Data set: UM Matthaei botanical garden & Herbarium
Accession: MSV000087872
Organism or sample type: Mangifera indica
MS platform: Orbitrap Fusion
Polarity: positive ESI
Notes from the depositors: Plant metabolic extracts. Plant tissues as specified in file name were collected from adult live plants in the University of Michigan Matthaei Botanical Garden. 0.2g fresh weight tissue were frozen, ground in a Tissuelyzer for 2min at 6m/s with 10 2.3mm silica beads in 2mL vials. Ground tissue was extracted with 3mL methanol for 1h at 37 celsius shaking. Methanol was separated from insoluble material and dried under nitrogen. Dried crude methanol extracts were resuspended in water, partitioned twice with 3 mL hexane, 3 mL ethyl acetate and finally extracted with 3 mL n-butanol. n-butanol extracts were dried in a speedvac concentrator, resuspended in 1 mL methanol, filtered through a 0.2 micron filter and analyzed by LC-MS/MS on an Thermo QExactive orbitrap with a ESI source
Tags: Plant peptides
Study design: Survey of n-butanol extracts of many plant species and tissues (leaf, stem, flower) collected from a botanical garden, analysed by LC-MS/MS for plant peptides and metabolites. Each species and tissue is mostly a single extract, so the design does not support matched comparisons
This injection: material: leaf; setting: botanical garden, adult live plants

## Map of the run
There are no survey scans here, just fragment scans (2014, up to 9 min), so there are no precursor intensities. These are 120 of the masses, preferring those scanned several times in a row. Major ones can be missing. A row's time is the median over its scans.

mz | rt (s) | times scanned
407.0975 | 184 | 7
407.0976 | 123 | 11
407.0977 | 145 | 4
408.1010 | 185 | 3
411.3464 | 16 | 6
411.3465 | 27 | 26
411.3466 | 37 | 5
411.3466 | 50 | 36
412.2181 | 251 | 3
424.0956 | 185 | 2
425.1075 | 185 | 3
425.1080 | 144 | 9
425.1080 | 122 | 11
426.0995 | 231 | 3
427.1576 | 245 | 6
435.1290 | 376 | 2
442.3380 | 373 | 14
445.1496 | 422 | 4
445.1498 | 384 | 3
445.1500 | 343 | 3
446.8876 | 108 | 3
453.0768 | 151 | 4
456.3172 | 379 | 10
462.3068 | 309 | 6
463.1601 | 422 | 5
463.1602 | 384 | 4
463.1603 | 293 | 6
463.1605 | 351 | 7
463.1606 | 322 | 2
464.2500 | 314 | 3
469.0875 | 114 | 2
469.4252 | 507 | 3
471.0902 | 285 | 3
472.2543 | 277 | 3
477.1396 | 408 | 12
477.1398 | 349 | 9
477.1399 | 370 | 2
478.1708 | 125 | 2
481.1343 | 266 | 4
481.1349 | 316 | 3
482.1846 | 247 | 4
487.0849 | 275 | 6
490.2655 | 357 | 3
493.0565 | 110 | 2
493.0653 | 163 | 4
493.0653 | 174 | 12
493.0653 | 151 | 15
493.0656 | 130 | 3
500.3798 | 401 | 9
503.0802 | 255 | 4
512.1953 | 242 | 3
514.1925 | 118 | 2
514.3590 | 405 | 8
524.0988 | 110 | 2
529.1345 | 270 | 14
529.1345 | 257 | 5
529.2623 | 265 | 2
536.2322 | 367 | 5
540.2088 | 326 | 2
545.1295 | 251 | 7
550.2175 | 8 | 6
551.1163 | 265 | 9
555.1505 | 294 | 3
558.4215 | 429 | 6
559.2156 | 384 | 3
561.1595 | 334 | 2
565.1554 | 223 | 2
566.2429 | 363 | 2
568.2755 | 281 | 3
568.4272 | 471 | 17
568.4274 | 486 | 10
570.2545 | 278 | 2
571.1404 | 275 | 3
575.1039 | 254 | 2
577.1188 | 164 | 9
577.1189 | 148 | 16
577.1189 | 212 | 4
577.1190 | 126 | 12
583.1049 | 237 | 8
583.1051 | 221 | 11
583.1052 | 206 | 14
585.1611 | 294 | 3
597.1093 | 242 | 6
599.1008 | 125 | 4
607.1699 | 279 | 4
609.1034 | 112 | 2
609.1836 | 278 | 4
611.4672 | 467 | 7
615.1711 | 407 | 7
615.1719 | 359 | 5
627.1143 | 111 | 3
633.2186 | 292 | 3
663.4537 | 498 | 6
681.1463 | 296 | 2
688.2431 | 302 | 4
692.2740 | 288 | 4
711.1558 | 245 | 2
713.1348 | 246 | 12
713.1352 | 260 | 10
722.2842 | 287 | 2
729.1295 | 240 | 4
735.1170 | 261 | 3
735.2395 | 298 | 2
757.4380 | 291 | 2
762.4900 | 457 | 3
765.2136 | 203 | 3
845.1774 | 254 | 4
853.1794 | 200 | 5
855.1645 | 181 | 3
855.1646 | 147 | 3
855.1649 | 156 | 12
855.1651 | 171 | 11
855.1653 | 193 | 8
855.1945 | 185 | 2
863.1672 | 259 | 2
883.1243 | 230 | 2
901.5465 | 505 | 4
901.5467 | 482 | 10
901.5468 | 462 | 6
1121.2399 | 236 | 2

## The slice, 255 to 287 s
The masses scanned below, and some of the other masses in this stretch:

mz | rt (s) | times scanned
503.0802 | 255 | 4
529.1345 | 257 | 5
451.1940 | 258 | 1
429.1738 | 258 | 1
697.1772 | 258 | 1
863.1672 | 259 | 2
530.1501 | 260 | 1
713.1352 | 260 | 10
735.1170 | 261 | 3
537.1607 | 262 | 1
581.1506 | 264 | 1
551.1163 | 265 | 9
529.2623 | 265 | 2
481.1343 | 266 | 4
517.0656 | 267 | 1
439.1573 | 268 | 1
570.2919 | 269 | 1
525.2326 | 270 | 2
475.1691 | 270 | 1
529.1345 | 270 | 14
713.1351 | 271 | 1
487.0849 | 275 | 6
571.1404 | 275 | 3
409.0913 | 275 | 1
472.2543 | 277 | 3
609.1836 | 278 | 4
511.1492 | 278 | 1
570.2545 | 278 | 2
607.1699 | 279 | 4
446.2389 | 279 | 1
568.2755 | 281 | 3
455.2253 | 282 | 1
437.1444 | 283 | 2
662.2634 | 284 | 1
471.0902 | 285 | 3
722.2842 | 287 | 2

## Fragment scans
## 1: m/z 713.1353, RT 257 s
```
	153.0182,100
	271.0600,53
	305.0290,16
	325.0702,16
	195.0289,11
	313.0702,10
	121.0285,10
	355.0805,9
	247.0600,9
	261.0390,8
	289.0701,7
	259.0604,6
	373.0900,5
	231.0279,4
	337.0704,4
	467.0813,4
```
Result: [M+H]+ of C33H28O18; a weak lead is O=C(OC1C(c2c(O)cc(O)c(C(=O)c3ccc(O)cc3)c2O)OC(CO)C(O)C1OC(=O)c1cc(O)c(O)c(O)c1)c1cc(O)c(O)c(O)c1 or something close to it. Likely class: Organooxygen compounds.
Assigned peaks:
- 121.0285 C7H5O2+
- 153.0182 C7H5O4+
- 195.0289 C9H7O5+
- 231.0279 C12H7O5+
- 247.0600 C13H11O5+
- 259.0604 C14H11O5+
- 261.0390 C13H9O6+
- 271.0600 C15H11O5+
- 289.0701 C15H13O6+
- 305.0290 C14H9O8+
- 313.0702 C17H13O6+
- 325.0702 C18H13O6+
- 337.0704 C19H13O6+
- 355.0805 C19H15O7+
- 467.0813 C20H19O13+

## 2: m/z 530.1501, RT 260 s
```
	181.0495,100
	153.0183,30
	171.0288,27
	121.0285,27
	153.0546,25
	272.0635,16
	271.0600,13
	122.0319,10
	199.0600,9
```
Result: Tentative composition C22H28NO14+.
Assigned peaks:
- 121.0285 C7H5O2+
- 153.0183 C7H5O4+
- 153.0546 C8H9O3+
- 171.0288 C7H7O5+
- 181.0495 C9H9O4+
- 199.0600 C9H11O5+
- 271.0600 C15H11O5+
Ranked candidates for C22H24O14 [M+NH4]+:
- COc1cc(C(=O)OCC2OC(OC(=O)c3cc(O)c(O)c(O)c3)C(O)C(O)C2O)cc(OC)c1O: 13%
- other: 87%

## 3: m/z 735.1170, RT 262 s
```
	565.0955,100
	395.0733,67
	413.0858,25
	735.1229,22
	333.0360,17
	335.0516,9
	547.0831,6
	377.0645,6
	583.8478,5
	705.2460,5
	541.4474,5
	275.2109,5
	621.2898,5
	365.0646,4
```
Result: Comes out with scan 1, and together they fit one molecule, C33H28O18, as [M+H]+ there and [M+Na]+ here. [M+Na]+ of C33H28O18; best candidate, uncertain: O=C(OC1C(c2c(O)cc(O)c(C(=O)c3ccc(O)cc3)c2O)OC(CO)C(O)C1OC(=O)c1cc(O)c(O)c(O)c1)c1cc(O)c(O)c(O)c1. Likely class: Organooxygen compounds.
Assigned peaks:
- 333.0360 C17H10NaO6+
- 335.0516 C17H12NaO6+
- 395.0733 C19H16NaO8+
- 547.0831 C26H20NaO12+
- 735.1229 precursor
Ranked candidates for C33H28O18 [M+Na]+:
- O=C(OC1C(c2c(O)cc(O)c(C(=O)c3ccc(O)cc3)c2O)OC(CO)C(O)C1OC(=O)c1cc(O)c(O)c(O)c1)c1cc(O)c(O)c(O)c1: 60%
- O=C(OCC1OC(c2c(O)cc(O)c(C(=O)c3ccc(O)cc3)c2O)C(OC(=O)c2cc(O)c(O)c(O)c2)C(O)C1O)c1cc(O)c(O)c(O)c1: 5%
- other: 35%

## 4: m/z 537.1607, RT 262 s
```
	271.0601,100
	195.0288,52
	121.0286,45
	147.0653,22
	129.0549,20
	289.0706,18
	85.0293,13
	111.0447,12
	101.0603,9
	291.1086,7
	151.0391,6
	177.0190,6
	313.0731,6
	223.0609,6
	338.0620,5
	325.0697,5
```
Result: Likely formula C25H28O13 ([M+H]+, ion C25H29O13+).
Assigned peaks:
- 85.0293 C4H5O2+
- 101.0603 C5H9O2+
- 111.0447 C6H7O2+
- 121.0286 C7H5O2+
- 129.0549 C6H9O3+
- 147.0653 C6H11O4+
- 151.0391 C8H7O3+
- 177.0190 C9H5O4+
- 195.0288 C9H7O5+
- 223.0609 C11H11O5+
- 271.0601 C15H11O5+
- 289.0706 C15H13O6+
- 291.1086 C12H19O8+
- 325.0697 C18H13O6+

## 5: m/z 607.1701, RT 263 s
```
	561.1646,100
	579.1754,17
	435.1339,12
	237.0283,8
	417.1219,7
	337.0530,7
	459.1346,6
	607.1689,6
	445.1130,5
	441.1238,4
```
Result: Candidate ion formulas, none certain: C26H31N4O11S+ 0.09. Precursor loses CO to 579.1754, CH2O2 to 561.1646.

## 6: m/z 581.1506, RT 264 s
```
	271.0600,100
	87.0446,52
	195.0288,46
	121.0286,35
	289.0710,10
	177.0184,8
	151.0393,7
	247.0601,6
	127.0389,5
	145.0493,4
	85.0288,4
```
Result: Tentative composition C26H29O15+.
Assigned peaks:
- 85.0288 C4H5O2+
- 87.0446 C4H7O2+
- 121.0286 C7H5O2+
- 127.0389 C6H7O3+
- 145.0493 C6H9O4+
- 151.0393 C8H7O3+
- 177.0184 C9H5O4+
- 195.0288 C9H7O5+
- 247.0601 C13H11O5+
- 271.0600 C15H11O5+
- 289.0710 C15H13O6+

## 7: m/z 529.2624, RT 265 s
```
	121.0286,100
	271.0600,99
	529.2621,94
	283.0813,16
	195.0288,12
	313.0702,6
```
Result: Tentative composition C26H41O11+. This scan alone may not settle the call.
Assigned peaks:
- 121.0286 C7H5O2+
- 195.0288 C9H7O5+
- 271.0600 C15H11O5+
- 283.0813 C13H15O7+
- 529.2621 precursor
Ranked candidates for C26H40O11 [M+H]+:
- CC1CC(OC2OC(CO)C(O)C(O)C2O)C(=O)C2(C)C1CC1OC(=O)CC3C(C)C(O)C(O)C2C13C: 6%
- CC12CCCC(C)(C3CCC4CC3(C=O)CC4(O)CO)C1C(OC1OC(CO)C(O)C(O)C1O)OC2=O: 5%
- other: 89%

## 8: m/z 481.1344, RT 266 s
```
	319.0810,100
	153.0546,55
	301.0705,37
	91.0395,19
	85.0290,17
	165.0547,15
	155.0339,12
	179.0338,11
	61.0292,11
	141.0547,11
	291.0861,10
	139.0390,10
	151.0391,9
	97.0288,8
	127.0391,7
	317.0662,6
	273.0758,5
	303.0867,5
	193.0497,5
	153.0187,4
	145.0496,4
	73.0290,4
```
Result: Likely formula C22H24O12 ([M+H]+, ion C22H25O12+). Likely class: Flavonoids.
Assigned peaks:
- 61.0292 C2H5O2+
- 73.0290 C3H5O2+
- 85.0290 C4H5O2+
- 91.0395 C3H7O3+
- 97.0288 C5H5O2+
- 127.0391 C6H7O3+
- 139.0390 C7H7O3+
- 141.0547 C7H9O3+
- 145.0496 C6H9O4+
- 151.0391 C8H7O3+
- 153.0187 C7H5O4+
- 153.0546 C8H9O3+
- 155.0339 C7H7O4+
- 165.0547 C9H9O3+
- 179.0338 C9H7O4+
- 193.0497 C10H9O4+
- 273.0758 C15H13O5+
- 291.0861 C15H15O6+
- 301.0705 C16H13O6+
- 303.0867 C16H15O6+
- 317.0662 C16H13O7+
- 319.0810 C16H15O7+

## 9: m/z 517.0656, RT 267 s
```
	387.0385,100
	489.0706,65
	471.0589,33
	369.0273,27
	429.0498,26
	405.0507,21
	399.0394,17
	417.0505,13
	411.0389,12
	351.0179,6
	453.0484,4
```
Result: Candidate ion formulas, none certain: C21H17N4O10S+ 0.10. Precursor loses CO to 489.0706, CH2O2 to 471.0589.

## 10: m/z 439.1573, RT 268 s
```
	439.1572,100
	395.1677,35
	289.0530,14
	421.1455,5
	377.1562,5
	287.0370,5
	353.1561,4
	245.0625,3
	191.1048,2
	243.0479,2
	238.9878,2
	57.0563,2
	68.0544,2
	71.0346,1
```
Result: Likely formula C19H28O10 ([M+Na]+, ion C19H28NaO10+).
Assigned peaks:
- 191.1048 C10H16NaO2+
- 243.0479 C8H12NaO7+
- 245.0625 C8H14NaO7+
- 287.0370 C9H12NaO9+
- 289.0530 C9H14NaO9+
- 353.1561 C16H26NaO7+ (loss of C3H2O3)
- 377.1562 C18H26NaO7+ (loss of CH2O3)
- 395.1677 C18H28NaO8+ (loss of CO2)
- 421.1455 C19H26NaO9+ (loss of H2O)
- 439.1572 precursor

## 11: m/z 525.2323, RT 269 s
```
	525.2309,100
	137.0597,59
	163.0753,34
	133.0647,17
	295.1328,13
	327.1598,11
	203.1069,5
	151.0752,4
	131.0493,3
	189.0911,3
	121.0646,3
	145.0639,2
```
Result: [M+H]+ of C26H36O11; a weak lead is Secoisolariciresinol monoglucoside, COc1cc(CC(CO)C(COC2OC(CO)C(O)C(O)C2O)Cc2ccc(O)c(OC)c2)ccc1O or something close to it. Likely class: Lignan glycosides.
Assigned peaks:
- 121.0646 C8H9O+
- 131.0493 C9H7O+
- 133.0647 C9H9O+
- 137.0597 C8H9O2+
- 145.0639 C10H9O+
- 151.0752 C9H11O2+
- 163.0753 C10H11O2+
- 189.0911 C12H13O2+
- 203.1069 C13H15O2+
- 327.1598 C20H23O4+
- 525.2309 precursor
Ranked candidates for C26H36O11 [M+H]+:
- Secoisolariciresinol monoglucoside, COc1cc(CC(CO)C(COC2OC(CO)C(O)C(O)C2O)Cc2ccc(O)c(OC)c2)ccc1O: 27%
- other: 73%

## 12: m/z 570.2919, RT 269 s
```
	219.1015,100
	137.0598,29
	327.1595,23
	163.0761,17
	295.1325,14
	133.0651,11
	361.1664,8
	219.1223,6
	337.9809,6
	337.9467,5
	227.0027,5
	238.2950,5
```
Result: Likely formula C28H40O11 ([M+NH4]+, ion C28H44NO11+). This scan alone may not settle the call.
Assigned peaks:
- 133.0651 C9H9O+
- 137.0598 C8H9O2+
- 163.0761 C10H11O2+
- 219.1015 C13H15O3+
- 219.1223 C10H19O5+
- 295.1325 C19H19O3+

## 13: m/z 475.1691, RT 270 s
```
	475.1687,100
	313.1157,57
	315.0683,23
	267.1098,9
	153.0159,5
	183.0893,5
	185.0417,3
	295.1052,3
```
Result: Tentative composition C21H28N2NaO9+.
Assigned peaks:
- 153.0159 C5H6NaO4+
- 183.0893 C10H12N2Na+
- 185.0417 C6H10NaO5+
- 267.1098 C14H16N2NaO2+
- 295.1052 C15H16N2NaO3+
- 313.1157 C15H18N2NaO4+
- 315.0683 C11H16NaO9+
- 475.1687 precursor

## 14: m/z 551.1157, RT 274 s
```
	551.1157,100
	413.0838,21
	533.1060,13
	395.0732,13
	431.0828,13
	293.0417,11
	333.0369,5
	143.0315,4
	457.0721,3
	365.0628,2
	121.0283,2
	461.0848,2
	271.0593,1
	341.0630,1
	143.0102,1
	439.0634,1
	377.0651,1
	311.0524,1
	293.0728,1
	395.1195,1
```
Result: [M+Na]+ of C26H24O12. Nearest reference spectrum 3-[2-O-(4-Hydroxybenzoyl)-beta-D-glucopyranosyl]-2,4,4',6-tetrahydroxybenzophenone, O=C(OC1C(c2c(O)cc(O)c(C(=O)c3ccc(O)cc3)c2O)OC(CO)C(O)C1O)c1ccc(O)cc1; the fit is partial, so an isomer is as likely. Class: Organic oxygen compounds / Organooxygen compounds.
Assigned peaks:
- 121.0283 C7H5O2+
- 143.0102 C7H4NaO2+
- 143.0315 C4H8NaO4+
- 271.0593 C15H11O5+
- 293.0417 C15H10NaO5+
- 311.0524 C15H12NaO6+
- 333.0369 C17H10NaO6+
- 341.0630 C16H14NaO7+
- 365.0628 C18H14NaO7+
- 377.0651 C21H13O7+
- 395.0732 C19H16NaO8+
- 413.0838 C19H18NaO9+
- 439.0634 C20H16NaO10+
- 533.1060 C26H22NaO11+ (loss of H2O)
- 551.1157 precursor

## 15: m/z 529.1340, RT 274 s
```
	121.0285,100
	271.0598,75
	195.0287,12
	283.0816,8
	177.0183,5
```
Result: [M+H]+ of 3-[2-O-(4-Hydroxybenzoyl)-beta-D-glucopyranosyl]-2,4,4',6-tetrahydroxybenzophenone (C26H24O12); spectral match. O=C(OC1C(c2c(O)cc(O)c(C(=O)c3ccc(O)cc3)c2O)OC(CO)C(O)C1O)c1ccc(O)cc1.
Assigned peaks:
- 121.0285 C7H5O2+ (*C(=O)c1ccc(O)cc1)
- 177.0183 C9H5O4+
- 195.0287 C9H7O5+
- 271.0598 C15H11O5+
- 283.0816 C13H15O7+ (*C1OC(CO)C(O)C(O)C1OC(=O)c1ccc(O)cc1)

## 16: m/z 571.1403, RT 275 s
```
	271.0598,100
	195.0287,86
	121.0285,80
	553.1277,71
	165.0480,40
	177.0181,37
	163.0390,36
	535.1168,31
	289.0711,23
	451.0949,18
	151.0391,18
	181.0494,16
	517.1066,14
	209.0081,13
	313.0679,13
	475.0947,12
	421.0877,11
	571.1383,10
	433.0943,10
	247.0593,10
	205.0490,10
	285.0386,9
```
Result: Tentative composition C26H28NaO13+. This scan alone may not settle the call.
Assigned peaks:
- 121.0285 C7H5O2+
- 151.0391 C8H7O3+
- 163.0390 C9H7O3+
- 177.0181 C9H5O4+
- 181.0494 C9H9O4+
- 195.0287 C9H7O5+
- 205.0490 C11H9O4+
- 209.0081 C9H5O6+
- 247.0593 C13H11O5+
- 271.0598 C15H11O5+
- 285.0386 C15H9O6+
- 289.0711 C15H13O6+
- 313.0679 C15H14NaO6+
- 421.0877 C21H18NaO8+
- 433.0943 C15H22NaO13+
- 571.1383 precursor

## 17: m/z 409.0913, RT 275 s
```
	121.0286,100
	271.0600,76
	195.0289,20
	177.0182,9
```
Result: Tentative composition C22H17O8+.
Assigned peaks:
- 121.0286 C7H5O2+
- 177.0182 C9H5O4+
- 195.0289 C9H7O5+
- 271.0600 C15H11O5+

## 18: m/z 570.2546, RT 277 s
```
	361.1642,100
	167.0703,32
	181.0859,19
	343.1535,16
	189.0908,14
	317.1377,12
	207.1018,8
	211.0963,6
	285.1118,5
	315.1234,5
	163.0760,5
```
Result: [M+NH4]+ of C27H36O12; a weak lead is COc1cc(C2Oc3c(OC)cc(CCCO)cc3C2COC2OC(CO)C(O)C(O)C2O)cc(OC)c1O or something close to it. Likely class: 2-arylbenzofuran flavonoids.
Assigned peaks:
- 163.0760 C10H11O2+
- 167.0703 C9H11O3+
- 181.0859 C10H13O3+
- 189.0908 C12H13O2+
- 207.1018 C12H15O3+
- 211.0963 C11H15O4+
- 285.1118 C17H17O4+
- 315.1234 C18H19O5+
- 317.1377 C18H21O5+
- 343.1535 C20H23O5+
- 361.1642 C20H25O6+

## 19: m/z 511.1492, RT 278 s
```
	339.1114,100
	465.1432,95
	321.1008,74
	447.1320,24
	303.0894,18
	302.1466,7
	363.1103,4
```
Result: Candidate ion formulas, none certain: C21H27N4O9S+ 0.16. Precursor loses CH2O2 to 465.1432, CH2O2 + H2O to 447.1320.

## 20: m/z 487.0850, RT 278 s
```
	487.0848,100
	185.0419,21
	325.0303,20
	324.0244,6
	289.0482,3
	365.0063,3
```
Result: [M+Na]+ of C21H20O12; a weak lead is Hyperoside, O=c1c(OC2OC(CO)C(O)C(O)C2O)c(-c2ccc(O)c(O)c2)oc2cc(O)cc(O)c12 or something close to it. Likely class: Flavonoids.
Assigned peaks:
- 185.0419 C6H10NaO5+
- 289.0482 C16H10NaO4+
- 324.0244 C15H9NaO7+•
- 487.0848 precursor

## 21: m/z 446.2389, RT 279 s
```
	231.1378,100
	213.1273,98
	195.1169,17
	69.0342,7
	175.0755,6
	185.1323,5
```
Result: Likely formula C21H32O9 ([M+NH4]+, ion C21H36NO9+). Likely class: Prenol lipids.
Assigned peaks:
- 69.0342 C4H5O+
- 175.0755 C11H11O2+
- 185.1323 C14H17+
- 195.1169 C15H15+
- 213.1273 C15H17O+
- 231.1378 C15H19O2+

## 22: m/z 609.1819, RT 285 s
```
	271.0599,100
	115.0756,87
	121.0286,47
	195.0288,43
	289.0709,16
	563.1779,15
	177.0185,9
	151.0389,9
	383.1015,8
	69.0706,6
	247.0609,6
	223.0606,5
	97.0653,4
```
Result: Composition C28H33O15+; not identified further.
Assigned peaks:
- 69.0706 C5H9+
- 97.0653 C6H9O+
- 115.0756 C6H11O2+
- 121.0286 C7H5O2+
- 151.0389 C8H7O3+
- 177.0185 C9H5O4+
- 195.0288 C9H7O5+
- 223.0606 C11H11O5+
- 247.0609 C13H11O5+
- 271.0599 C15H11O5+
- 289.0709 C15H13O6+
- 383.1015 C10H23O15+
- 563.1779 C27H31O13+ (loss of CH2O2)

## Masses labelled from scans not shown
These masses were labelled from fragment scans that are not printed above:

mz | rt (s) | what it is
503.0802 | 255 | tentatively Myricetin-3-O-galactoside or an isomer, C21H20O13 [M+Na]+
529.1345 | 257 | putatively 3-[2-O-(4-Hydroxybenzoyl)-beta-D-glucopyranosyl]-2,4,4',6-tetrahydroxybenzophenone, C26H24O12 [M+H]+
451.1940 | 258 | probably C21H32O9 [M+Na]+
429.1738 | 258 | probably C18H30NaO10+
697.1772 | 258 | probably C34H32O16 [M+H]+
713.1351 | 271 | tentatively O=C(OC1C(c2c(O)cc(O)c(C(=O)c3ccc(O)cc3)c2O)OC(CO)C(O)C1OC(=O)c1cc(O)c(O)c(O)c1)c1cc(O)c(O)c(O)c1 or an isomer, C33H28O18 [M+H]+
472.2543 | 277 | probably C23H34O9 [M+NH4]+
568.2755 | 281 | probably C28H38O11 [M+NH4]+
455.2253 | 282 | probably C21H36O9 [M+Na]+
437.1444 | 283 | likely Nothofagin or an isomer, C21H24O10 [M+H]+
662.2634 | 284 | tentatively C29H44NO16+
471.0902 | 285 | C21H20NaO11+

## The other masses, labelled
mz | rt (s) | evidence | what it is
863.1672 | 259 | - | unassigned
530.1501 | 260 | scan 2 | tentatively C22H28NO14+
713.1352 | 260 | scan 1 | tentatively O=C(OC1C(c2c(O)cc(O)c(C(=O)c3ccc(O)cc3)c2O)OC(CO)C(O)C1OC(=O)c1cc(O)c(O)c(O)c1)c1cc(O)c(O)c(O)c1 or an isomer, C33H28O18 [M+H]+
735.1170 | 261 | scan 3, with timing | probably [M+Na]+ of the molecule that gives 713.1352 (C33H28O18)
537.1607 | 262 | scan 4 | probably C25H28O13 [M+H]+
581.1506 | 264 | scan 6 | tentatively C26H29O15+
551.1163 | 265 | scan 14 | tentatively 3-[2-O-(4-Hydroxybenzoyl)-beta-D-glucopyranosyl]-2,4,4',6-tetrahydroxybenzophenone or an isomer, C26H24O12 [M+Na]+
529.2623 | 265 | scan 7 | tentatively C26H41O11+
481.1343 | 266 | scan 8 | probably C22H24O12 [M+H]+
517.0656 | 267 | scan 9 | unassigned
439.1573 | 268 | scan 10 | probably C19H28O10 [M+Na]+
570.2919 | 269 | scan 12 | probably C28H40O11 [M+NH4]+
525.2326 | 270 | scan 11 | tentatively Secoisolariciresinol monoglucoside or an isomer, C26H36O11 [M+H]+
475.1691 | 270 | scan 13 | tentatively C21H28N2NaO9+
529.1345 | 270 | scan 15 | putatively 3-[2-O-(4-Hydroxybenzoyl)-beta-D-glucopyranosyl]-2,4,4',6-tetrahydroxybenzophenone, C26H24O12 [M+H]+
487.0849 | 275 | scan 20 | tentatively Hyperoside or an isomer, C21H20O12 [M+Na]+
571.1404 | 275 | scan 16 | tentatively C26H28NaO13+
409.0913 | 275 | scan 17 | tentatively C22H17O8+
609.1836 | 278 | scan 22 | C28H33O15+
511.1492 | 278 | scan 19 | unassigned
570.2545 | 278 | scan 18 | tentatively COc1cc(C2Oc3c(OC)cc(CCCO)cc3C2COC2OC(CO)C(O)C(O)C2O)cc(OC)c1O or an isomer, C27H36O12 [M+NH4]+
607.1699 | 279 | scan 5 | unassigned
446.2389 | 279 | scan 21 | probably C21H32O9 [M+NH4]+
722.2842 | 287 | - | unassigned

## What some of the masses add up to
- At 260 s, 2 masses probably come from one molecule, tentatively O=C(OC1C(c2c(O)cc(O)c(C(=O)c3ccc(O)cc3)c2O)OC(CO)C(O)C1OC(=O)c1cc(O)c(O)c(O)c1)c1cc(O)c(O)c(O)c1 or an isomer (C33H28O18): 713.1352 [M+H]+ and 735.1170 [M+Na]+.